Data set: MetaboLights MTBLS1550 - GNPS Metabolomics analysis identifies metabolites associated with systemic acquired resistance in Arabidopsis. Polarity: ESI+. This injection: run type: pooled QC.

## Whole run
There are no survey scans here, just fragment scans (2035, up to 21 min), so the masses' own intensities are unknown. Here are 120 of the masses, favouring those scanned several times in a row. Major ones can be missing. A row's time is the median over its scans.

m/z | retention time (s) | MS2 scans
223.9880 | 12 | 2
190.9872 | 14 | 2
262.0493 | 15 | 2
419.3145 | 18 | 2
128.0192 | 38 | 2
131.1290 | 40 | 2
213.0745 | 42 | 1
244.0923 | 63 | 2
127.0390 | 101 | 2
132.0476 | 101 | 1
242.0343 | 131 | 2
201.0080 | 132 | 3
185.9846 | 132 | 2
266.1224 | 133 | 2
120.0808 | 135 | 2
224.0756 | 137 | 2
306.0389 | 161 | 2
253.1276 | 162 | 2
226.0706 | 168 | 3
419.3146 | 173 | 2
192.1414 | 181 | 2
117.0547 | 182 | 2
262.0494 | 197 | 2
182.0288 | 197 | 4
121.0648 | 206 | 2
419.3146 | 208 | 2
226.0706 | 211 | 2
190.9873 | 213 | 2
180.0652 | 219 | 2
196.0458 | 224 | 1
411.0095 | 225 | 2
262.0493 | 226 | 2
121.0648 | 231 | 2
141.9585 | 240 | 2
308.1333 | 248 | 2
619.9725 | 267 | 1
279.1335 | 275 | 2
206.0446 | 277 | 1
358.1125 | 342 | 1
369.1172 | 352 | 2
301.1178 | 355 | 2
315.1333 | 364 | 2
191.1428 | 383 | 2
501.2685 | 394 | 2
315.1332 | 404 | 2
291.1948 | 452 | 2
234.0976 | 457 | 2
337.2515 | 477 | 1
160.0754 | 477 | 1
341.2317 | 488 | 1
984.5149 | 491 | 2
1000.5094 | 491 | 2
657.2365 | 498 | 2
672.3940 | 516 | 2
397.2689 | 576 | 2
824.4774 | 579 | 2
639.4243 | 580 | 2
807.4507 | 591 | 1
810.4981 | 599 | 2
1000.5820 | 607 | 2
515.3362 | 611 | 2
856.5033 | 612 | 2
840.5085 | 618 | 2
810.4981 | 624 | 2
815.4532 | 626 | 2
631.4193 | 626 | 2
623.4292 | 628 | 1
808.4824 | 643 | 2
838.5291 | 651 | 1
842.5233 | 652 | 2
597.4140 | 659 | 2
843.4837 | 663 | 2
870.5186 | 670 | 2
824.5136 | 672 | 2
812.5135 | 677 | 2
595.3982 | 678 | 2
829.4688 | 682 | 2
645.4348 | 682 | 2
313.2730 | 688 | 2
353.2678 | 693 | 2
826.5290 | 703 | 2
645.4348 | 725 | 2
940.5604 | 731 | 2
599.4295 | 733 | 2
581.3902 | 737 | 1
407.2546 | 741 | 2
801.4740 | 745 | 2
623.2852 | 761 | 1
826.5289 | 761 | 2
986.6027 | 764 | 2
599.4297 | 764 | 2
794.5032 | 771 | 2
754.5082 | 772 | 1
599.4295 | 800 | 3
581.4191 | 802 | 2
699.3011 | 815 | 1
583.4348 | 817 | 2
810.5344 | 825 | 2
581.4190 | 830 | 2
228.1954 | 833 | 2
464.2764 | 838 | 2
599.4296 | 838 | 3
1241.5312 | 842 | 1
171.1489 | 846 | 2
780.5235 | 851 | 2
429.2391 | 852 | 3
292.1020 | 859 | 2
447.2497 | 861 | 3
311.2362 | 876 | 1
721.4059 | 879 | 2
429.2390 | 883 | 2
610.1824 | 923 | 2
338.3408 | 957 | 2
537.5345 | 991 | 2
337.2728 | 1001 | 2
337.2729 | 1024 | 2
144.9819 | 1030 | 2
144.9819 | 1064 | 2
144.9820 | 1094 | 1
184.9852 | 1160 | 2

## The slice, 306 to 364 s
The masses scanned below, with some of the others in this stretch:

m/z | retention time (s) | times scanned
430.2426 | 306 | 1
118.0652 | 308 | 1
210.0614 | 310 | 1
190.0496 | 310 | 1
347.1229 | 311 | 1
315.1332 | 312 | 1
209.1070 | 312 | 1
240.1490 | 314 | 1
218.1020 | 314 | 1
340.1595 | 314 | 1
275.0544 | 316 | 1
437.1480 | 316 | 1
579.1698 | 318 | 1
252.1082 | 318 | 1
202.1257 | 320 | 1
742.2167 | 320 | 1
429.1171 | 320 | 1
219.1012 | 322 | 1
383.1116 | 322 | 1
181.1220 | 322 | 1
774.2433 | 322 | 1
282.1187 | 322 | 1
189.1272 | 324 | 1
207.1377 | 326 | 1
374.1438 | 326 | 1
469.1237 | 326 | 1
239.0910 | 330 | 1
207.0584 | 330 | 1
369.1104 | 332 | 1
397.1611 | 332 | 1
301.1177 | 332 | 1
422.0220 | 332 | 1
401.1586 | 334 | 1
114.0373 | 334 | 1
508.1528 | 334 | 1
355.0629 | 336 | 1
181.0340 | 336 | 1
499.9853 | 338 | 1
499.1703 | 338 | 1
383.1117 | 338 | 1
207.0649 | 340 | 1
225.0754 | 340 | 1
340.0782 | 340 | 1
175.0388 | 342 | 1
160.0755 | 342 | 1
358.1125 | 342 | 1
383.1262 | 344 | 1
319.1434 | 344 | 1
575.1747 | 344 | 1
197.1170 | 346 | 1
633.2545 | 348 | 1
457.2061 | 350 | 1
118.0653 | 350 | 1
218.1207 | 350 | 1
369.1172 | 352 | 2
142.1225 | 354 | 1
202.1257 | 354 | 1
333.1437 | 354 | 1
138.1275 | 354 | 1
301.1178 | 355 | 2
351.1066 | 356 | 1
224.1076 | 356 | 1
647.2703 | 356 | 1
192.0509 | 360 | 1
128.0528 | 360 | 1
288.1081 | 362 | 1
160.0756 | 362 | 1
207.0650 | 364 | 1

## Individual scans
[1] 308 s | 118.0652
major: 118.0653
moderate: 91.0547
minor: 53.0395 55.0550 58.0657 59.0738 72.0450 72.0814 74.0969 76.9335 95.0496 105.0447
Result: Composition C8H8N+; not identified further.
Peaks: m/z 118.0653 C8H8N+ (precursor); m/z 91.0547 C7H7+ (HCN lost); m/z 53.0395 C4H5+ (C4H3N lost)

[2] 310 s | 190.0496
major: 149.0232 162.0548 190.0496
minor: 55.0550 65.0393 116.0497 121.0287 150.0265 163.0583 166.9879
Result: Composition C10H8NO3+; not identified further.
Peaks: m/z 190.0496 C10H8NO3+ (precursor); m/z 162.0548 C9H8NO2+ (CO lost); m/z 149.0232 C8H5O3+ (C2H3N lost); m/z 121.0287 C7H5O2+ (C3H3NO lost)

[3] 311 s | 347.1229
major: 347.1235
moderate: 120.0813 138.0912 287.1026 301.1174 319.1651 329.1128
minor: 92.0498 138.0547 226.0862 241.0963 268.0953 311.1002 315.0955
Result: Best ion formula, uncertain: C17H19N2O6+.
Peaks: m/z 347.1235 C17H19N2O6+ (precursor); m/z 329.1128 C17H17N2O5+ (H2O lost); m/z 287.1026 C15H15N2O4+ (C2H4O2 lost); m/z 268.0953 C13H16O6+•; m/z 226.0862 C14H12NO2+ (C3H7NO4 lost); m/z 138.0912 C8H12NO+; m/z 138.0547 C7H8NO2+; m/z 120.0813 C8H10N+; m/z 92.0498 C6H6N+

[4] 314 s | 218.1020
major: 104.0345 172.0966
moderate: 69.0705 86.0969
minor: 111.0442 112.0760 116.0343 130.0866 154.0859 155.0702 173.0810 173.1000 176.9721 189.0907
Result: Ion C9H16NO5+, likely [M+H]+ of C9H15NO5; structure open. Likely class: Carboxylic acids and derivatives.
Structure candidates for C9H15NO5 [M+H]+, most likely first: 2-[(2-carboxyacetyl)amino]-3-methylpentanoic acid, CCC(C)C(NC(=O)CC(=O)O)C(=O)O (in silico) (0.19); something else (0.81)
Peaks: m/z 172.0966 C8H14NO3+ (CH2O2 lost); m/z 154.0859 C8H12NO2+ (CH2O2 + H2O lost); m/z 116.0343 C4H6NO3+ (C5H10O2 lost); m/z 112.0760 C6H10NO+ (C3H6O4 lost); m/z 104.0345 C3H6NO3+ (C6H10O2 lost); m/z 86.0969 C5H12N+ (C4H4O5 lost); m/z 69.0705 C5H9+ (C4H7NO5 lost)

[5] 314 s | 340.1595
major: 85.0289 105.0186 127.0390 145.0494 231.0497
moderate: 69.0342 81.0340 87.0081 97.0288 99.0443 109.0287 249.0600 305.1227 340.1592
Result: Ion C13H26NO9+, likely [M+NH4]+ of C13H22O9; structure open.
Structure candidates for C13H22O9 [M+NH4]+, most likely first: CCCCOC1OC(COC(=O)CC(=O)O)C(O)C(O)C1O (in silico) (0.11); CC(C)COC1OC(COC(=O)CC(=O)O)C(O)C(O)C1O (in silico) (0.03); something else (0.86)
Peaks: m/z 340.1592 C13H26NO9+ (precursor); m/z 305.1227 C13H21O8+ (H2O + NH3 lost); m/z 145.0494 C6H9O4+ (C7H17NO5 lost); m/z 127.0390 C6H7O3+; m/z 109.0287 C6H5O2+; m/z 105.0186 C3H5O4+; m/z 99.0443 C5H7O2+; m/z 97.0288 C5H5O2+; m/z 87.0081 C3H3O3+; m/z 85.0289 C4H5O2+; m/z 81.0340 C5H5O+; m/z 69.0342 C4H5O+

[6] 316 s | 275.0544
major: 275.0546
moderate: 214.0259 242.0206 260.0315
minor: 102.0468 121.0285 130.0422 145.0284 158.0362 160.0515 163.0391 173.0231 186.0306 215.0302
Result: Composition C14H11O6+; not identified further. Likely class: Benzopyrans.
Peaks: m/z 275.0546 C14H11O6+ (precursor); m/z 260.0315 C13H8O6+•; m/z 186.0306 C11H6O3+•; m/z 163.0391 C9H7O3+ (C5H4O3 lost); m/z 158.0362 C10H6O2+•; m/z 145.0284 C9H5O2+ (C5H6O4 lost); m/z 121.0285 C7H5O2+ (C7H6O4 lost)

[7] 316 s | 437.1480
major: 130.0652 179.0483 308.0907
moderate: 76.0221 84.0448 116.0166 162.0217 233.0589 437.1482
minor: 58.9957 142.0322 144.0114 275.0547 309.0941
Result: [M+H]+ of C19H24N4O6S; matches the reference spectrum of [nH]1cc(CNC(CCC(=O)NC(CS)C(=O)NCC(=O)O)C(=O)O)c2ccccc12. Stereochemistry is not determined.
Peaks: m/z 437.1482 C19H25N4O6S+ (precursor); m/z 233.0589 C8H13N2O4S+; m/z 179.0483 C5H11N2O3S+; m/z 162.0217 C5H8NO3S+; m/z 144.0114 C5H6NO2S+; m/z 142.0322 C6H8NOS+; m/z 130.0652 C9H8N+ indolylmethyl (quinolinium); m/z 116.0166 C4H6NOS+; m/z 84.0448 C4H6NO+; m/z 76.0221 C2H6NS+

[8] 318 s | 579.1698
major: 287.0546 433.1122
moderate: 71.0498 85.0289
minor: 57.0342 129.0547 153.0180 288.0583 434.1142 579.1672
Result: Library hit: Kaempferitrin; C27H30O14; [M+H]+; C1(O)C(C)OC(Oc2c(-c3ccc(O)cc3)oc3cc(OC4OC(C)C(O)C(O)C4O)cc(O)c3c2=O)C(O)C1O. A positional isomer or stereoisomer could give the same spectrum. (Phenylpropanoids and polyketides > Flavonoids).
Peaks: m/z 579.1672 C27H31O14+ (precursor); m/z 433.1122 C21H21O10+ (C6H10O4 lost); m/z 287.0546 C15H11O6+; m/z 153.0180 C7H5O4+; m/z 129.0547 C6H9O3+; m/z 85.0289 C4H5O2+; m/z 71.0498 C4H7O+

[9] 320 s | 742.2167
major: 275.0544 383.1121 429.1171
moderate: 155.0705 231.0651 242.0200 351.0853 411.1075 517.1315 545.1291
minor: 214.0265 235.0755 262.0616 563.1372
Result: Ion C32H40NO19+, likely [M+NH4]+ of C32H36O19; structure open.

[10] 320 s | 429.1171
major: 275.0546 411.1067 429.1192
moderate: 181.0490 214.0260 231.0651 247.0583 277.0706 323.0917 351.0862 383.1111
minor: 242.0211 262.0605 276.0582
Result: Ion C22H21O9+, likely [M+H]+ of C22H20O9; structure open.
Structure candidates for C22H22O10 [M+H-H2O]+, most likely first: COc1cc(C2c3c(cc(OC)c(O)c3OC)C=C(C(=O)O)C2C(=O)O)cc(OC)c1O (0.18); something else (0.82)
Peaks: m/z 429.1192 C22H21O9+ (precursor); m/z 351.0862 C20H15O6+ (C2H6O3 lost); m/z 323.0917 C19H15O5+ (C3H6O4 lost); m/z 277.0706 C14H13O6+ (C8H8O3 lost); m/z 275.0546 C14H11O6+ (C8H10O3 lost); m/z 231.0651 C13H11O4+ (C9H10O5 lost); m/z 181.0490 C9H9O4+

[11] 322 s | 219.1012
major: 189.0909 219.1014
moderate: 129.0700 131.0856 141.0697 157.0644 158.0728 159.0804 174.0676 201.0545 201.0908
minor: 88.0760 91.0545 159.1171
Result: Precursor ion composition C13H15O3+; no structure assigned.
Peaks: m/z 219.1014 C13H15O3+ (precursor); m/z 201.0908 C13H13O2+ (H2O lost); m/z 189.0909 C12H13O2+ (CH2O lost); m/z 174.0676 C11H10O2+•; m/z 159.0804 C11H11O+ (C2H4O2 lost); m/z 158.0728 C11H10O+•; m/z 157.0644 C11H9O+ (C2H6O2 lost); m/z 141.0697 C11H9+ (C2H6O3 lost); m/z 131.0856 C10H11+ (C3H4O3 lost); m/z 129.0700 C10H9+ (C3H6O3 lost); m/z 91.0545 C7H7+ (C6H8O3 lost)

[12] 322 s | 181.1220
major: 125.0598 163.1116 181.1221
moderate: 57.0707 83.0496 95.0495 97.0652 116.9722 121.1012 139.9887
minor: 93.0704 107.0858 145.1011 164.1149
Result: Composition C11H17O2+; not identified further.
Peaks: m/z 181.1221 C11H17O2+ (precursor); m/z 163.1116 C11H15O+ (H2O lost); m/z 145.1011 C11H13+ (2 H2O lost); m/z 125.0598 C7H9O2+ (C4H8 lost); m/z 121.1012 C9H13+ (C2H4O2 lost); m/z 107.0858 C8H11+ (C3H6O2 lost); m/z 97.0652 C6H9O+ (C5H8O lost); m/z 95.0495 C6H7O+ (C5H10O lost); m/z 93.0704 C7H9+ (C4H8O2 lost); m/z 83.0496 C5H7O+ (C6H10O lost); m/z 57.0707 C4H9+ (C7H8O2 lost)

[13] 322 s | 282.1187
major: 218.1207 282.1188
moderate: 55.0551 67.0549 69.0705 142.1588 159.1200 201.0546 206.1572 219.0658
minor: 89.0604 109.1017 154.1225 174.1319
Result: By mass alone: 89.0604 C4H9O2+, 69.0705 C5H9+. Formula: undetermined. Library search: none.

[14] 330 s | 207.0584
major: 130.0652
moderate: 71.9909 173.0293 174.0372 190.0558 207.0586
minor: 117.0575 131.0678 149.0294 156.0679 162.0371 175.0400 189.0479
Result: Composition C10H11N2OS+; not identified further. Likely class: Indoles and derivatives.
Peaks: m/z 207.0586 C10H11N2OS+ (precursor); m/z 173.0293 C10H7NS+•; m/z 162.0371 C9H8NS+ (CH3NO lost); m/z 130.0652 C9H8N+ (CH3NOS lost); m/z 71.9909 C2H2NS+ (C8H9NO lost)

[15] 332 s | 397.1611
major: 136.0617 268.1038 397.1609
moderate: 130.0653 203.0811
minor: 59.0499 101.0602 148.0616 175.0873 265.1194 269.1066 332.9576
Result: Ion C19H21N6O4+, likely [M+H]+ of C19H20N6O4; structure open.
Structure candidates for C19H20N6O4 [M+H]+, most likely first: OCC1OC(n2cnc3c(NCc4c[nH]c5ccccc45)ncnc32)C(O)C1O (in silico) (0.22); something else (0.78)
Peaks: m/z 397.1609 C19H21N6O4+ (precursor); m/z 268.1038 C10H14N5O4+ (C9H7N lost); m/z 203.0811 C11H11N2O2+ (C8H10N4O2 lost); m/z 136.0617 C5H6N5+; m/z 130.0653 C9H8N+; m/z 101.0602 C5H9O2+

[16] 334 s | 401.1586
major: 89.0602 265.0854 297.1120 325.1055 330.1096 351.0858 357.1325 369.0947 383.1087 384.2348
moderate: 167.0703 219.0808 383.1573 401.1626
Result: Best ion formula, uncertain: C22H25O7+.

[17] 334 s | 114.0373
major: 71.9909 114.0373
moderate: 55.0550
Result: Composition C5H8NS+; not identified further. Possibly formed in the source.
Peaks: m/z 114.0373 C5H8NS+ (precursor); m/z 71.9909 C2H2NS+ (C3H6 lost); m/z 55.0550 C4H7+ (CHNS lost)

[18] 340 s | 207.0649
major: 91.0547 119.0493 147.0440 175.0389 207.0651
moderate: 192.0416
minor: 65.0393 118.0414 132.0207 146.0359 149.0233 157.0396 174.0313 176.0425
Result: Composition C11H11O4+; not identified further.
Peaks: m/z 207.0651 C11H11O4+ (precursor); m/z 192.0416 C10H8O4+•; m/z 175.0389 C10H7O3+ (CH4O lost); m/z 149.0233 C8H5O3+ (C3H6O lost); m/z 147.0440 C9H7O2+ (C2H4O2 lost); m/z 119.0493 C8H7O+ (C3H4O3 lost); m/z 91.0547 C7H7+ (C4H4O4 lost)

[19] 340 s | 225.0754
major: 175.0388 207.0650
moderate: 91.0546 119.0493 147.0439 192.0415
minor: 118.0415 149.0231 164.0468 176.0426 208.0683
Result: Neutral formula C11H12O5 ([M+H]+); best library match Sinapic acid, SMILES COc1cc(C=CC(=O)O)cc(OC)c1O. (Phenylpropanoids and polyketides / Cinnamic acids and derivatives).
Peaks: m/z 207.0650 C11H11O4+ (H2O lost); m/z 192.0415 C10H8O4+•; m/z 175.0388 C10H7O3+; m/z 149.0231 C8H5O3+ (C3H8O2 lost); m/z 147.0439 C9H7O2+ coumaroyl acylium; m/z 119.0493 C8H7O+ (C3H6O4 lost); m/z 91.0546 C7H7+ benzyl/tropylium

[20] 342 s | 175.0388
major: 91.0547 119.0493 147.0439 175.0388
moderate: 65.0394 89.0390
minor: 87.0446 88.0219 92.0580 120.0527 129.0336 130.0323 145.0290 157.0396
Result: Composition C10H7O3+; not identified further. Possibly formed in the source.
Peaks: m/z 175.0388 C10H7O3+ (precursor); m/z 147.0439 C9H7O2+ (CO lost); m/z 119.0493 C8H7O+ (C2O2 lost); m/z 91.0547 C7H7+ (C3O3 lost); m/z 89.0390 C7H5+ (C3H2O3 lost)

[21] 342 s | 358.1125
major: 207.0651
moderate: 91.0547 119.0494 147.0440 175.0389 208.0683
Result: Composition C15H20NO9+; not identified further.
Peaks: m/z 207.0651 C11H11O4+ (C4H9NO5 lost); m/z 175.0389 C10H7O3+ (C5H13NO6 lost); m/z 147.0440 C9H7O2+; m/z 119.0494 C8H7O+; m/z 91.0547 C7H7+

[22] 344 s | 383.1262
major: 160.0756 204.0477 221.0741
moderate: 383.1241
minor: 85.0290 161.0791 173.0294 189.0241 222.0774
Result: Ion C17H23N2O6S+, likely [M+H]+ of C17H22N2O6S; structure open.
Peaks: m/z 383.1241 C17H23N2O6S+ (precursor); m/z 221.0741 C11H13N2OS+ (C6H10O5 lost); m/z 204.0477 C11H10NOS+ (C6H13NO5 lost); m/z 160.0756 C10H10NO+; m/z 85.0290 C4H5O2+

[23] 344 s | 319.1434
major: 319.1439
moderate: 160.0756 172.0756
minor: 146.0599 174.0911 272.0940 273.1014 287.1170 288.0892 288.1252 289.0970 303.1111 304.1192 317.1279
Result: Composition C20H19N2O2+; not identified further.
Peaks: m/z 319.1439 C20H19N2O2+ (precursor); m/z 289.0970 C18H13N2O2+ (C2H6 lost); m/z 288.1252 C19H16N2O+•; m/z 272.0940 C18H12N2O+•; m/z 174.0911 C11H12NO+ (C9H7NO lost); m/z 172.0756 C11H10NO+ (C9H9NO lost); m/z 160.0756 C10H10NO+ (C10H9NO lost); m/z 146.0599 C9H8NO+ (C11H11NO lost)

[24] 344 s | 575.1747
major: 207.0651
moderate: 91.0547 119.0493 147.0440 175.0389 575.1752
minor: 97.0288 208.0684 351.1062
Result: Ion C28H31O13+, likely [M+H]+ of C28H30O13; structure open.
Structure candidates for C28H32O14 [M+H-H2O]+, most likely first: Disinapoyl Hexoside, COc1cc(C=CC(=O)OC2OC(CO)C(O)C(O)C2OC(=O)C=Cc2cc(OC)c(O)c(OC)c2)cc(OC)c1O (0.15); COc1cc(C=CC(=O)OC2OC(CO)C(O)C(OC(=O)C=Cc3cc(OC)c(O)c(OC)c3)C2O)cc(OC)c1O (0.12); something else (0.73)
Peaks: m/z 575.1752 C28H31O13+ (precursor); m/z 207.0651 C11H11O4+; m/z 175.0389 C10H7O3+; m/z 147.0440 C9H7O2+; m/z 119.0493 C8H7O+; m/z 91.0547 C7H7+

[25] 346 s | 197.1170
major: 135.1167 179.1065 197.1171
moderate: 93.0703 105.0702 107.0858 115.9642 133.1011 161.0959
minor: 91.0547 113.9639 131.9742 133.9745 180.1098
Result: Putatively Loliolide (C11H16O3, [M+H]+): CC1(C)CC(O)CC2(C)OC(=O)C=C12.
Peaks: m/z 197.1171 C11H17O3+ (precursor); m/z 179.1065 C11H15O2+ (H2O lost); m/z 161.0959 C11H13O+ (2 H2O lost); m/z 135.1167 C10H15+ (CH2O3 lost); m/z 133.1011 C10H13+ (CH2O2 + H2O lost); m/z 107.0858 C8H11+ (C3H6O3 lost); m/z 105.0702 C8H9+ (C3H8O3 lost); m/z 93.0703 C7H9+ (C4H8O3 lost); m/z 91.0547 C7H7+ (C4H10O3 lost)

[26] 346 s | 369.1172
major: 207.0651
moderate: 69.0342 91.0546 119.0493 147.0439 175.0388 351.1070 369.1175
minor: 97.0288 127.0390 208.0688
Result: Composition C17H21O9+; not identified further.
Structure candidates for C17H22O10 [M+H-H2O]+, most likely first: COc1cc(C=CC(=O)OC2C(O)C(O)OC(CO)C2O)cc(OC)c1O (0.06); Sinapoylhexoside, COc1cc(C=CC(=O)OC2OC(CO)C(O)C(O)C2O)cc(OC)c1O (0.05); COc1cc(C=CC(=O)OCC2OC(O)C(O)C(O)C2O)cc(OC)c1O (0.04); something else (0.85)
Peaks: m/z 369.1175 C17H21O9+ (precursor); m/z 351.1070 C17H19O8+ (H2O lost); m/z 207.0651 C11H11O4+ (C6H10O5 lost); m/z 175.0388 C10H7O3+ (C7H14O6 lost); m/z 147.0439 C9H7O2+; m/z 127.0390 C6H7O3+; m/z 119.0493 C8H7O+; m/z 91.0546 C7H7+; m/z 69.0342 C4H5O+

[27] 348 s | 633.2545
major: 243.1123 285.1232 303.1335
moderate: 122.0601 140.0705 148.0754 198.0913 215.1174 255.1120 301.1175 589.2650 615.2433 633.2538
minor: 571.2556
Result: Ion C33H37N4O9+, likely [M+H]+ of C33H36N4O9; structure open. Likely class: Tetrapyrroles and derivatives.
Peaks: m/z 633.2538 C33H37N4O9+ (precursor); m/z 589.2650 C32H37N4O7+ (CO2 lost); m/z 571.2556 C32H35N4O6+ (CH2O3 lost); m/z 303.1335 C16H19N2O4+; m/z 285.1232 C16H17N2O3+; m/z 243.1123 C14H15N2O2+; m/z 215.1174 C13H15N2O+; m/z 198.0913 C13H12NO+; m/z 148.0754 C9H10NO+; m/z 140.0705 C7H10NO2+; m/z 122.0601 C7H8NO+

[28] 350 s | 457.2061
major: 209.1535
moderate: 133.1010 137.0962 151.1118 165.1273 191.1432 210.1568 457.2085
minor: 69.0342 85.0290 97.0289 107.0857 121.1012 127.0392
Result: Composition C22H33O10+; not identified further. Likely class: Fatty Acyls.
Peaks: m/z 457.2085 C22H33O10+ (precursor); m/z 209.1535 C13H21O2+; m/z 191.1432 C13H19O+; m/z 165.1273 C11H17O+; m/z 151.1118 C10H15O+; m/z 137.0962 C9H13O+; m/z 133.1010 C10H13+; m/z 127.0392 C6H7O3+; m/z 121.1012 C9H13+; m/z 107.0857 C8H11+; m/z 97.0289 C5H5O2+; m/z 85.0290 C4H5O2+; m/z 69.0342 C4H5O+

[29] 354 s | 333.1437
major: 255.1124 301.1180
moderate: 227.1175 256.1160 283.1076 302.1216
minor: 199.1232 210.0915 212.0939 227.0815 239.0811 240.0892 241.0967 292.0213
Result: Ion C17H21N2O5+, likely [M+H]+ of C17H20N2O5; structure open.
Peaks: m/z 301.1180 C16H17N2O4+ (CH4O lost); m/z 283.1076 C16H15N2O3+; m/z 255.1124 C15H15N2O2+ (C2H6O3 lost); m/z 241.0967 C14H13N2O2+ (C3H8O3 lost); m/z 227.1175 C14H15N2O+ (C3H6O4 lost); m/z 210.0915 C14H12NO+ (C3H9NO4 lost)

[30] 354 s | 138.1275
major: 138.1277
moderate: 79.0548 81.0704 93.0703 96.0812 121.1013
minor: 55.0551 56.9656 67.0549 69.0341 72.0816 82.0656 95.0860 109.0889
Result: Composition C9H16N+; not identified further. Possibly formed in the source.
Peaks: m/z 138.1277 C9H16N+ (precursor); m/z 121.1013 C9H13+ (NH3 lost); m/z 96.0812 C6H10N+ (C3H6 lost); m/z 95.0860 C7H11+ (C2H5N lost); m/z 93.0703 C7H9+ (C2H7N lost); m/z 82.0656 C5H8N+ (C4H8 lost); m/z 81.0704 C6H9+ (C3H7N lost); m/z 79.0548 C6H7+ (C3H9N lost); m/z 72.0816 C4H10N+ (C5H6 lost); m/z 67.0549 C5H7+ (C4H9N lost); m/z 55.0551 C4H7+ (C5H9N lost)

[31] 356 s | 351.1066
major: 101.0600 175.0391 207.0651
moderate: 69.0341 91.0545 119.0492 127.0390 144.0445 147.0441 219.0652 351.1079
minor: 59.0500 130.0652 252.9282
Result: Composition C17H19O8+; not identified further.
Peaks: m/z 351.1079 C17H19O8+ (precursor); m/z 219.0652 C12H11O4+ (C5H8O4 lost); m/z 207.0651 C11H11O4+ (C6H8O4 lost); m/z 175.0391 C10H7O3+ (C7H12O5 lost); m/z 147.0441 C9H7O2+; m/z 127.0390 C6H7O3+; m/z 119.0492 C8H7O+; m/z 101.0600 C5H9O2+; m/z 91.0545 C7H7+; m/z 69.0341 C4H5O+

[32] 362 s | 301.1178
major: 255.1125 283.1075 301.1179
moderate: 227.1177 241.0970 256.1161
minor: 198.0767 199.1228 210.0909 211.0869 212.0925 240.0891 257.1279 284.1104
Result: Ion C16H17N2O4+, likely [M+H]+ of C16H16N2O4; structure open.
Peaks: m/z 301.1179 C16H17N2O4+ (precursor); m/z 283.1075 C16H15N2O3+ (H2O lost); m/z 257.1279 C15H17N2O2+ (CO2 lost); m/z 255.1125 C15H15N2O2+ (CH2O2 lost); m/z 241.0970 C14H13N2O2+ (C2H4O2 lost); m/z 227.1177 C14H15N2O+ (C2H2O3 lost); m/z 212.0925 C10H14NO4+ (C6H3N lost); m/z 211.0869 C13H11N2O+ (C3H6O3 lost)

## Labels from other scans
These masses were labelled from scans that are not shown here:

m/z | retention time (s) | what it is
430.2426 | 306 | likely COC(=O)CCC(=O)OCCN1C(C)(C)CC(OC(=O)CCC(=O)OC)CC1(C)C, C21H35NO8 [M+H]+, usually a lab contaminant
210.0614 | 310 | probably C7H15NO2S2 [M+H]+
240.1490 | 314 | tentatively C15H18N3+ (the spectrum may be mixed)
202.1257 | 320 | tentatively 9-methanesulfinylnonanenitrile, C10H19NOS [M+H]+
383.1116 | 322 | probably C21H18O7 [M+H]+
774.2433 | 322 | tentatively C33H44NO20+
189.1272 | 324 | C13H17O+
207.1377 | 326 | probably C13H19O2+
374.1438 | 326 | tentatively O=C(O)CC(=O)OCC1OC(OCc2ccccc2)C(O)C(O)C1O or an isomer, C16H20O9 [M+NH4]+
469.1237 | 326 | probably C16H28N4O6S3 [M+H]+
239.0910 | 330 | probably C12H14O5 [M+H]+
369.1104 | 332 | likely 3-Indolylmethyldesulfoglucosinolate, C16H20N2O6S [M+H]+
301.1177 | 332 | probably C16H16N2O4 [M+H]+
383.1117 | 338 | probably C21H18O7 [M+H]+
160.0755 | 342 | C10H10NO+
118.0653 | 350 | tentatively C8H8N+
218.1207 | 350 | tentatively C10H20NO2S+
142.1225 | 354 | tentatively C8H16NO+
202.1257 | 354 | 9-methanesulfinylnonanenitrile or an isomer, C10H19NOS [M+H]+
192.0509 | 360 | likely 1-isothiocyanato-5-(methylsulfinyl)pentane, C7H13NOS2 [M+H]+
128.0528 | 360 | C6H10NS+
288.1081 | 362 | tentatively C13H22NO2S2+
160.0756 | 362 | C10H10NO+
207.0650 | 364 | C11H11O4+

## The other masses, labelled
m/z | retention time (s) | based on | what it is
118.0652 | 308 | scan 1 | C8H8N+
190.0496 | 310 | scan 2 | C10H8NO3+
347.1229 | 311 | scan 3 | tentatively C17H19N2O6+
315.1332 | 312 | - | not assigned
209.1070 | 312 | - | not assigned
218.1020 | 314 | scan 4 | probably C9H15NO5 [M+H]+
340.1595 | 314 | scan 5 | probably C13H22O9 [M+NH4]+
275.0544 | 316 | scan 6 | C14H11O6+
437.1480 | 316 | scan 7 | putatively O=C(O)CNC(=O)C(CS)NC(=O)CCC(NCc1c[nH]c2ccccc12)C(=O)O, C19H24N4O6S [M+H]+
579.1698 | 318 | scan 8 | putatively Kaempferitrin or an isomer, C27H30O14 [M+H]+
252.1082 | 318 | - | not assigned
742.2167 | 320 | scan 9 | probably C32H36O19 [M+NH4]+
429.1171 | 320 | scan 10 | probably C22H20O9 [M+H]+
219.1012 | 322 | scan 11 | C13H15O3+
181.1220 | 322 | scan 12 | C11H17O2+
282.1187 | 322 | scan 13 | not assigned
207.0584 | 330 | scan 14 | C10H11N2OS+
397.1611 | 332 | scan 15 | probably C19H20N6O4 [M+H]+
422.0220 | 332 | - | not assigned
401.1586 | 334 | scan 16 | tentatively C22H25O7+
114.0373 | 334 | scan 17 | C5H8NS+
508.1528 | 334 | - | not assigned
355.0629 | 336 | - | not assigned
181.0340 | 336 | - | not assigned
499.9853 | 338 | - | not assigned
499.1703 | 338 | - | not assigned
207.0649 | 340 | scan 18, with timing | probably [M+H-H2O]+ of the molecule that gives 225.0754 (putatively Sinapic acid)
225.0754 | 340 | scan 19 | putatively Sinapic acid, C11H12O5 [M+H]+
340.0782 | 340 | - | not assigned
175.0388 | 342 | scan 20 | C10H7O3+
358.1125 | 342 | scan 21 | C15H20NO9+
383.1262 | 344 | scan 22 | probably C17H22N2O6S [M+H]+
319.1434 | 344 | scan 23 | C20H19N2O2+
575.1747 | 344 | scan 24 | probably C28H30O13 [M+H]+
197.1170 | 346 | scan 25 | putatively Loliolide, C11H16O3 [M+H]+
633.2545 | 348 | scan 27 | probably C33H36N4O9 [M+H]+
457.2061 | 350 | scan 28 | C22H33O10+
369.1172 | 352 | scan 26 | C17H21O9+
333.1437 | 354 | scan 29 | probably C17H20N2O5 [M+H]+
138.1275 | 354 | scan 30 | C9H16N+
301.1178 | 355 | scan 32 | probably C16H16N2O4 [M+H]+
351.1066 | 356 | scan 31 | C17H19O8+
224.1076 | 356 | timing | probably [M+Na]+ of the molecule that gives 202.1257 (9-methanesulfinylnonanenitrile or an isomer)
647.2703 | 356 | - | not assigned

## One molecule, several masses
- At 340 s, 2 masses probably come from one molecule, putatively Sinapic acid (C11H12O5): 225.0754 [M+H]+ and 207.0649 [M+H-H2O]+.
- At 354 s, 2 masses probably come from one molecule, 9-methanesulfinylnonanenitrile or an isomer (C10H19NOS): 202.1257 [M+H]+ and 224.1076 [M+Na]+.